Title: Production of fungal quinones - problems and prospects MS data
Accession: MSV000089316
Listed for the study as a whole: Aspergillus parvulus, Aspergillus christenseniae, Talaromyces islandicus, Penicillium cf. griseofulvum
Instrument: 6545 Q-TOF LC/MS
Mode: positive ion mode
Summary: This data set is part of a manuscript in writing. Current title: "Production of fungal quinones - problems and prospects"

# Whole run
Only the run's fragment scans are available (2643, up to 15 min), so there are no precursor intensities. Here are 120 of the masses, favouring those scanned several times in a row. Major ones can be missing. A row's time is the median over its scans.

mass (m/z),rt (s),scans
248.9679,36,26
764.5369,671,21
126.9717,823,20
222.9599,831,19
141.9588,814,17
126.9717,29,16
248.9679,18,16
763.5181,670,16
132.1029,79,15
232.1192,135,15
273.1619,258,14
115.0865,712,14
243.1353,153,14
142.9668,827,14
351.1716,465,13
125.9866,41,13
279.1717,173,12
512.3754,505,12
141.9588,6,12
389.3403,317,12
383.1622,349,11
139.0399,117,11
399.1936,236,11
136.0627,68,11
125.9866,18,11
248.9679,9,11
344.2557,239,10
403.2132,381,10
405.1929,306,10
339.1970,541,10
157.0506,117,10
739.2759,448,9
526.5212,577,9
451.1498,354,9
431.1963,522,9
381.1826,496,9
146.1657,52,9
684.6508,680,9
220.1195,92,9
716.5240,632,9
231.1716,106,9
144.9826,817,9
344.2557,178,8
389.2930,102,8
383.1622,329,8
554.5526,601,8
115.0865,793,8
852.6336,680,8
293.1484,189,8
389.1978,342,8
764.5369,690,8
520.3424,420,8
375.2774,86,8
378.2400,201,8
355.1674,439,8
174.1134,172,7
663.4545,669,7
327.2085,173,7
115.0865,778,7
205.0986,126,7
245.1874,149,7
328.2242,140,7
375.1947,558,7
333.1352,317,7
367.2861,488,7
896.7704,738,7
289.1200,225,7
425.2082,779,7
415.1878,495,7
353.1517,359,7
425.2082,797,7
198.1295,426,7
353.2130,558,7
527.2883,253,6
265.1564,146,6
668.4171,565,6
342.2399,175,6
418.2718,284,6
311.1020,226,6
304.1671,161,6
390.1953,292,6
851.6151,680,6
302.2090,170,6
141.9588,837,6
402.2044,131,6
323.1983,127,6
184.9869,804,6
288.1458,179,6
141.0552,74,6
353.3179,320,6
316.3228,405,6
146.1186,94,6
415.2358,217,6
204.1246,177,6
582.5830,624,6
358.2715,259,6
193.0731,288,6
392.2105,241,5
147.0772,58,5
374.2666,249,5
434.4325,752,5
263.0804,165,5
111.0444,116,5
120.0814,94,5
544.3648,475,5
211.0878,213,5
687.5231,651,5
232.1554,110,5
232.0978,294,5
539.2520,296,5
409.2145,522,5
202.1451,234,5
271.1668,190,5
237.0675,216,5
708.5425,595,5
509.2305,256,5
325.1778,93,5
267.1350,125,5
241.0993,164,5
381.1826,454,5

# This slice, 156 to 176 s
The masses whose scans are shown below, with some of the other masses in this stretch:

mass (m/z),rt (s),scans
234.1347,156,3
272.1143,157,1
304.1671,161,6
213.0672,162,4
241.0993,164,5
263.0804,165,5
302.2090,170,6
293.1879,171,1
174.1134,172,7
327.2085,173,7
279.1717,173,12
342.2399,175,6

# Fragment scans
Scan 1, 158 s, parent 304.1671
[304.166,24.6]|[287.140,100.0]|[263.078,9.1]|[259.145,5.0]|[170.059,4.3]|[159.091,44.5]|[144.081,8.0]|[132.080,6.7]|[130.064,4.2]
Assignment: [M+H]+ of C16H21N3O3; probably tryptophylvaline, CC(C)C(NC(=O)C(N)Cc1c[nH]c2ccccc12)C(=O)O or a near isomer. Likely class: Carboxylic acids and derivatives.
Peak assignments: 130.064 C9H8N+; 132.080 C9H10N+; 144.081 C10H10N+; 159.091 C10H11N2+; 170.059 C11H8NO+; 287.140 C16H19N2O3+; 304.166 C16H22N3O3+ precursor

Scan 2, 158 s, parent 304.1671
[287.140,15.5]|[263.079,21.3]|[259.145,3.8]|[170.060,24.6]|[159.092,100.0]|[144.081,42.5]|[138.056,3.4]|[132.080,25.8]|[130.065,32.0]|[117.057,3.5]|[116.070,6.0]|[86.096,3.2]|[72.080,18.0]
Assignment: [M+H]+ of C16H21N3O3; probably tryptophylvaline, CC(C)C(NC(=O)C(N)Cc1c[nH]c2ccccc12)C(=O)O or a near isomer. Likely class: Carboxylic acids and derivatives.
Peak assignments: 72.080 C4H10N+; 116.070 C5H10NO2+; 130.065 C9H8N+; 132.080 C9H10N+; 144.081 C10H10N+; 159.092 C10H11N2+; 170.060 C11H8NO+; 287.140 C16H19N2O3+

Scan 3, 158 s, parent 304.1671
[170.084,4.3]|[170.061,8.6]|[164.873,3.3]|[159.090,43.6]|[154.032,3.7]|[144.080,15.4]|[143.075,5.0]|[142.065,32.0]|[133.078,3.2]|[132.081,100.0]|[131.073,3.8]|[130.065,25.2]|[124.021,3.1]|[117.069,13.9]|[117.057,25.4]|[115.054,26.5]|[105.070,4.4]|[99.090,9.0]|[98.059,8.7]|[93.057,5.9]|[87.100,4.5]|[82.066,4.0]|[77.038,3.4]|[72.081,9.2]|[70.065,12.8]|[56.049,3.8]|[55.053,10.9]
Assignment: Ion C16H22N3O3+, likely [M+H]+ of C16H21N3O3; structure open. Likely class: Carboxylic acids and derivatives.
Peak assignments: 55.053 C4H7+; 70.065 C4H8N+; 72.081 C4H10N+; 98.059 C5H8NO+; 105.070 C8H9+; 115.054 C9H7+; 117.057 C8H7N+•; 117.069 C9H9+; 130.065 C9H8N+; 132.081 C9H10N+; 142.065 C10H8N+; 144.080 C10H10N+; 159.090 C10H11N2+
Structure candidates for C16H21N3O3 [M+H]+, most likely first: tryptophylvaline, CC(C)C(NC(=O)C(N)Cc1c[nH]c2ccccc12)C(=O)O 0.21; CC(C)(C)OC(=O)NC(Cc1c[nH]c2ccccc12)C(N)=O 0.04; Val-trp, CC(C)C(N)C(=O)NC(Cc1c[nH]c2ccccc12)C(=O)O 0.03; COC(=O)C(C)(C)NC(=O)C(N)Cc1c[nH]c2ccccc12 (in silico) 0.03; something else 0.69

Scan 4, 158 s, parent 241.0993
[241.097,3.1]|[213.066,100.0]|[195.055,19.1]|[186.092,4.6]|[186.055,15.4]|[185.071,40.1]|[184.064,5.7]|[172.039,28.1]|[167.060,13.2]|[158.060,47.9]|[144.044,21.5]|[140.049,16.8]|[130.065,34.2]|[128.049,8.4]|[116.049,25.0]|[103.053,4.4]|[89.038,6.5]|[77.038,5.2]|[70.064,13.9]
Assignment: Ion C14H13N2O2+, likely [M+H]+ of C14H12N2O2; structure open.
Peak assignments: 70.064 C4H8N+; 77.038 C6H5+; 89.038 C7H5+; 103.053 C8H7+; 116.049 C8H6N+; 128.049 C9H6N+; 130.065 C9H8N+; 140.049 C10H6N+; 144.044 C9H6NO+; 158.060 C10H8NO+; 167.060 C11H7N2+; 172.039 C10H6NO2+; 185.071 C11H9N2O+; 186.055 C11H8NO2+; 186.092 C12H12NO+; 195.055 C12H7N2O+; 213.066 C12H9N2O2+; 241.097 C14H13N2O2+ precursor

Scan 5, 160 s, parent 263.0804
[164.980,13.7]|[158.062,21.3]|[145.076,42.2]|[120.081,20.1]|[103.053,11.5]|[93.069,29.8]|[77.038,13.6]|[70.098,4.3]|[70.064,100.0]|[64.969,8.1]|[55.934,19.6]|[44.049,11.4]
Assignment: Comes out with scan 4, and the two masses fit one molecule, C14H12N2O2, as [M+H]+ there and [M+Na]+ here. So this ion is probably C14H12N2NaO2+.
Peak assignments: 44.049 C2H6N+; 70.064 C4H8N+; 77.038 C6H5+; 93.069 C7H9+; 120.081 C8H10N+; 145.076 C9H9N2+

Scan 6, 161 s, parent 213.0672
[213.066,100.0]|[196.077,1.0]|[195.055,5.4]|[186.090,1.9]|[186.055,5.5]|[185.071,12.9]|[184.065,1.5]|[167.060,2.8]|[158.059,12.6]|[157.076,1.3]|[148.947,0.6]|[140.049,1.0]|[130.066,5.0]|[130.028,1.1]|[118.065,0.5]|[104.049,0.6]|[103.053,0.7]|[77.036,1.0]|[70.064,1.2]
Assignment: The ion is C12H9N2O2+.
Peak assignments: 103.053 C8H7+; 104.049 C7H6N+; 130.066 C9H8N+; 140.049 C10H6N+; 157.076 C10H9N2+; 158.059 C10H8NO+; 167.060 C11H7N2+; 185.071 C11H9N2O+; 186.055 C11H8NO2+; 195.055 C12H7N2O+; 213.066 C12H9N2O2+ precursor

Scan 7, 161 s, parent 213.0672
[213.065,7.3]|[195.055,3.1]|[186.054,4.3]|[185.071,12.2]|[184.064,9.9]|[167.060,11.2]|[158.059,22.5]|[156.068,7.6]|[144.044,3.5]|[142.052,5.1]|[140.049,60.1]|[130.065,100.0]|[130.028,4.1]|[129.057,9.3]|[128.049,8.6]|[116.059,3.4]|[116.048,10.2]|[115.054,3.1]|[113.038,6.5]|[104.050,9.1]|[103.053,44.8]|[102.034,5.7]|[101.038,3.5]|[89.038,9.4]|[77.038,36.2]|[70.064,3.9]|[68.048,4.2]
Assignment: The ion is C12H9N2O2+.
Peak assignments: 77.038 C6H5+; 89.038 C7H5+; 102.034 C7H4N+; 103.053 C8H7+; 104.050 C7H6N+; 113.038 C9H5+; 116.048 C8H6N+; 128.049 C9H6N+; 130.065 C9H8N+; 140.049 C10H6N+; 158.059 C10H8NO+; 167.060 C11H7N2+; 185.071 C11H9N2O+; 186.054 C11H8NO2+; 213.065 C12H9N2O2+ precursor

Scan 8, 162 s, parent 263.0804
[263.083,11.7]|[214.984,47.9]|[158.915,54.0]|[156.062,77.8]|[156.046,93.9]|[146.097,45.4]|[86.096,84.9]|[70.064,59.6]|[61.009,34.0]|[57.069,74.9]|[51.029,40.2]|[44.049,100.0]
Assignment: Appears at about the same time as scan 4, and together they fit one molecule, C14H12N2O2, as [M+H]+ there and [M+Na]+ here. The ion is then C14H12N2NaO2+.

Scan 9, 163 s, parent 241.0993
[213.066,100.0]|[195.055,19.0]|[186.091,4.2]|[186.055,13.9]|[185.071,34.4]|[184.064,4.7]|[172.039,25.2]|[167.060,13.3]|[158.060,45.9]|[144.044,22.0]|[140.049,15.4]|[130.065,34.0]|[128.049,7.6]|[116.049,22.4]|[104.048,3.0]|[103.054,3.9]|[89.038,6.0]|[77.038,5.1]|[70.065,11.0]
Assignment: Ion C14H13N2O2+, likely [M+H]+ of C14H12N2O2; structure open.
Peak assignments: 70.065 C4H8N+; 77.038 C6H5+; 89.038 C7H5+; 116.049 C8H6N+; 128.049 C9H6N+; 130.065 C9H8N+; 140.049 C10H6N+; 144.044 C9H6NO+; 158.060 C10H8NO+; 167.060 C11H7N2+; 172.039 C10H6NO2+; 185.071 C11H9N2O+; 186.055 C11H8NO2+; 186.091 C12H12NO+; 195.055 C12H7N2O+; 213.066 C12H9N2O2+

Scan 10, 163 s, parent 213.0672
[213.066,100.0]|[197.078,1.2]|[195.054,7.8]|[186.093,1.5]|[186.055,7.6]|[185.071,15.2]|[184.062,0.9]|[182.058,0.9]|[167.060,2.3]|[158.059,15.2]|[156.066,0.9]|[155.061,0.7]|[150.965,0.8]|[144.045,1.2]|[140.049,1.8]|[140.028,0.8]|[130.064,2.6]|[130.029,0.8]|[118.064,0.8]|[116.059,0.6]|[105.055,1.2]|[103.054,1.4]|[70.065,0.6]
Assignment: The ion is C12H9N2O2+.
Peak assignments: 103.054 C8H7+; 130.064 C9H8N+; 140.049 C10H6N+; 144.045 C9H6NO+; 158.059 C10H8NO+; 167.060 C11H7N2+; 185.071 C11H9N2O+; 186.055 C11H8NO2+; 195.054 C12H7N2O+; 213.066 C12H9N2O2+ precursor

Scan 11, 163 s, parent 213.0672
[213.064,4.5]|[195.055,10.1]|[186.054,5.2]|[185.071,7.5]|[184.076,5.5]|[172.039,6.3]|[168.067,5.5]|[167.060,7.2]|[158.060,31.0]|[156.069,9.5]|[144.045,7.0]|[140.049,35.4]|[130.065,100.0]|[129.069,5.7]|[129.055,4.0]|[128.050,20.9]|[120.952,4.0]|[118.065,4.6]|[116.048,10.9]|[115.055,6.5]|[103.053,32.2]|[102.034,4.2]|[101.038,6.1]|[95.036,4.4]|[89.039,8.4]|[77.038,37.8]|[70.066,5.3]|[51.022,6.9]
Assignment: The ion is C12H9N2O2+.
Peak assignments: 51.022 C4H3+; 77.038 C6H5+; 89.039 C7H5+; 101.038 C8H5+; 102.034 C7H4N+; 103.053 C8H7+; 115.055 C9H7+; 116.048 C8H6N+; 128.050 C9H6N+; 129.069 C10H9+; 130.065 C9H8N+; 140.049 C10H6N+; 144.045 C9H6NO+; 158.060 C10H8NO+; 167.060 C11H7N2+; 172.039 C10H6NO2+; 185.071 C11H9N2O+; 186.054 C11H8NO2+; 195.055 C12H7N2O+; 213.064 C12H9N2O2+ precursor

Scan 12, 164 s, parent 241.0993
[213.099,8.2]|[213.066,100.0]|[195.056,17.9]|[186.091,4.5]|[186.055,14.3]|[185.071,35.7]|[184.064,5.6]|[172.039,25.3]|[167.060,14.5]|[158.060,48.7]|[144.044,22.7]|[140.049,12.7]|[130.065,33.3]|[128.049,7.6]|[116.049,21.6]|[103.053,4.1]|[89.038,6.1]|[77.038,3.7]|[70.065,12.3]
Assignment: Ion C14H13N2O2+, likely [M+H]+ of C14H12N2O2; structure open.
Peak assignments: 70.065 C4H8N+; 89.038 C7H5+; 103.053 C8H7+; 116.049 C8H6N+; 128.049 C9H6N+; 130.065 C9H8N+; 140.049 C10H6N+; 144.044 C9H6NO+; 158.060 C10H8NO+; 167.060 C11H7N2+; 172.039 C10H6NO2+; 185.071 C11H9N2O+; 186.055 C11H8NO2+; 186.091 C12H12NO+; 195.056 C12H7N2O+; 213.066 C12H9N2O2+

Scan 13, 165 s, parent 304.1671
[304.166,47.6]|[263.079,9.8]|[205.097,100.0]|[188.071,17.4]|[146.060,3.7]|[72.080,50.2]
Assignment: Formula C16H21N3O3, ion [M+H]+. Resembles Val-trp (OC(=O)C(Cc1c[nH]c2ccccc12)NC(=O)C(N)C(C)C) but not peak for peak; possibly an isomer. Class: Carboxylic acids and derivatives.
Peak assignments: 72.080 C4H10N+; 146.060 C9H8NO+; 188.071 C11H10NO2+; 205.097 C11H13N2O2+; 304.166 C16H22N3O3+ precursor

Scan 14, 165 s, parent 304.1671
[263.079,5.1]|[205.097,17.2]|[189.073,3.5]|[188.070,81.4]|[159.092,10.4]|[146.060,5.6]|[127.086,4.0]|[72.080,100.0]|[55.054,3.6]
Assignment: Formula C16H21N3O3, ion [M+H]+. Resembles Val-trp (CC(C)C(N)C(=O)NC(Cc1c[nH]c2ccccc12)C(=O)O) but not peak for peak; possibly an isomer. (Organic acids and derivatives > Carboxylic acids and derivatives).
Peak assignments: 55.054 C4H7+; 72.080 C4H10N+; 127.086 C6H11N2O+; 146.060 C9H8NO+; 159.092 C10H11N2+; 188.070 C11H10NO2+; 205.097 C11H13N2O2+

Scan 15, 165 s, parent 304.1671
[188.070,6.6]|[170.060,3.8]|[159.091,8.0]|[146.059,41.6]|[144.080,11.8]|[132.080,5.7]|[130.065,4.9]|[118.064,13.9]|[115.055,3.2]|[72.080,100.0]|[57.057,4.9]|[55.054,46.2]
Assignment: [M+H]+ of C16H21N3O3; probably Val-trp, CC(C)C(N)C(=O)NC(Cc1c[nH]c2ccccc12)C(=O)O or a near isomer. Likely class: Carboxylic acids and derivatives.
Peak assignments: 55.054 C4H7+; 72.080 C4H10N+; 118.064 C8H8N+; 130.065 C9H8N+; 132.080 C9H10N+; 144.080 C10H10N+; 146.059 C9H8NO+; 159.091 C10H11N2+; 188.070 C11H10NO2+

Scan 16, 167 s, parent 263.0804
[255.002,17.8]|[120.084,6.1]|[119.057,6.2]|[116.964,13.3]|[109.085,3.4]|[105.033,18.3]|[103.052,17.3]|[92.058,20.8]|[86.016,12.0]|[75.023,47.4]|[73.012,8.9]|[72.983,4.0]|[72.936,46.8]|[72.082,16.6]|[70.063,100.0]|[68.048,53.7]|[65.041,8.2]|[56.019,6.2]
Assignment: Elutes with scan 4, and together they fit one molecule, C14H12N2O2, as [M+H]+ there and [M+Na]+ here. The ion is then C14H12N2NaO2+.

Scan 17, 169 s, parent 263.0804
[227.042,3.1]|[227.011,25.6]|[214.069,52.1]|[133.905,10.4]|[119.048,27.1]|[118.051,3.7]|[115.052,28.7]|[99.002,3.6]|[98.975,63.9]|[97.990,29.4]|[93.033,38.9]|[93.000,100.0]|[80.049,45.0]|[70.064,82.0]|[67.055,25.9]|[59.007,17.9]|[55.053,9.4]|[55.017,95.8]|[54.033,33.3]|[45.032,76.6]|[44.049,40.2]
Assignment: Comes out with scan 4, and the two masses fit one molecule, C14H12N2O2, as [M+H]+ there and [M+Na]+ here. The ion is then C14H12N2NaO2+.

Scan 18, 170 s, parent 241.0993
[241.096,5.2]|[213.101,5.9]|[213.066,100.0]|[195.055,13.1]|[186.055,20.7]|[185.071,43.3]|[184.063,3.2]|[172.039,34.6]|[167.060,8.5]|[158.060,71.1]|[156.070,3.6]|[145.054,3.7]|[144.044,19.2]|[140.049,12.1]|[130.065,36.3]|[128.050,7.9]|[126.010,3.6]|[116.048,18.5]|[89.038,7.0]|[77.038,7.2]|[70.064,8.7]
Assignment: Ion C14H13N2O2+, likely [M+H]+ of C14H12N2O2; structure open.
Peak assignments: 70.064 C4H8N+; 77.038 C6H5+; 89.038 C7H5+; 116.048 C8H6N+; 128.050 C9H6N+; 130.065 C9H8N+; 140.049 C10H6N+; 144.044 C9H6NO+; 158.060 C10H8NO+; 167.060 C11H7N2+; 172.039 C10H6NO2+; 185.071 C11H9N2O+; 186.055 C11H8NO2+; 195.055 C12H7N2O+; 213.066 C12H9N2O2+; 213.101 C13H13N2O+; 241.096 C14H13N2O2+ precursor

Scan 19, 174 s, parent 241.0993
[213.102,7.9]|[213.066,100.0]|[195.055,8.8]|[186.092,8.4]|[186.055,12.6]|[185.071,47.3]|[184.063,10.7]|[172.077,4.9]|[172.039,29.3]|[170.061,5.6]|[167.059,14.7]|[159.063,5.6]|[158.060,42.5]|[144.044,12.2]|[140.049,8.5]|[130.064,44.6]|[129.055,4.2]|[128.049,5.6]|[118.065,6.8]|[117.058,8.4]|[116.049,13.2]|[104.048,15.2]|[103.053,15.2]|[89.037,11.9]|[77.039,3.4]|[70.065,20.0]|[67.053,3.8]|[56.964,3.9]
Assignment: Ion C14H13N2O2+, likely [M+H]+ of C14H12N2O2; structure open.
Peak assignments: 70.065 C4H8N+; 89.037 C7H5+; 103.053 C8H7+; 104.048 C7H6N+; 116.049 C8H6N+; 118.065 C8H8N+; 128.049 C9H6N+; 130.064 C9H8N+; 140.049 C10H6N+; 144.044 C9H6NO+; 158.060 C10H8NO+; 167.059 C11H7N2+; 172.039 C10H6NO2+; 184.063 C11H8N2O+•; 185.071 C11H9N2O+; 186.055 C11H8NO2+; 186.092 C12H12NO+; 195.055 C12H7N2O+; 213.066 C12H9N2O2+; 213.102 C13H13N2O+

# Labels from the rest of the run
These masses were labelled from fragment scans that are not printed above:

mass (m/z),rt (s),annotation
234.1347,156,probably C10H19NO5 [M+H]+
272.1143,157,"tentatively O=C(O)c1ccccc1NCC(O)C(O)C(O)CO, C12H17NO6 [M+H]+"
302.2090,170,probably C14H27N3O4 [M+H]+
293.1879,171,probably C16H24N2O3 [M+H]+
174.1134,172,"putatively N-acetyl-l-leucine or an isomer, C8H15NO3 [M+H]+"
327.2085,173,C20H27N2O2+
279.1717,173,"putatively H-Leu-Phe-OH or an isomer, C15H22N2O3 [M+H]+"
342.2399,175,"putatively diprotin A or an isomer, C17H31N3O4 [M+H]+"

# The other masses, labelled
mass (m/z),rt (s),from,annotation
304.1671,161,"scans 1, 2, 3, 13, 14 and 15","likely tryptophylvaline or an isomer, C16H21N3O3 [M+H]+"
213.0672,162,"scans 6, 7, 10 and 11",C12H9N2O2+
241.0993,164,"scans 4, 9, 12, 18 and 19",probably C14H12N2O2 [M+H]+
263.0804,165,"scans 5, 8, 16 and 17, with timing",probably [M+Na]+ of the molecule that gives 241.0993 (C14H12N2O2)

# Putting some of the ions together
- At 164 s, 2 masses probably come from one molecule, C14H12N2O2: 241.0993 [M+H]+ and 263.0804 [M+Na]+.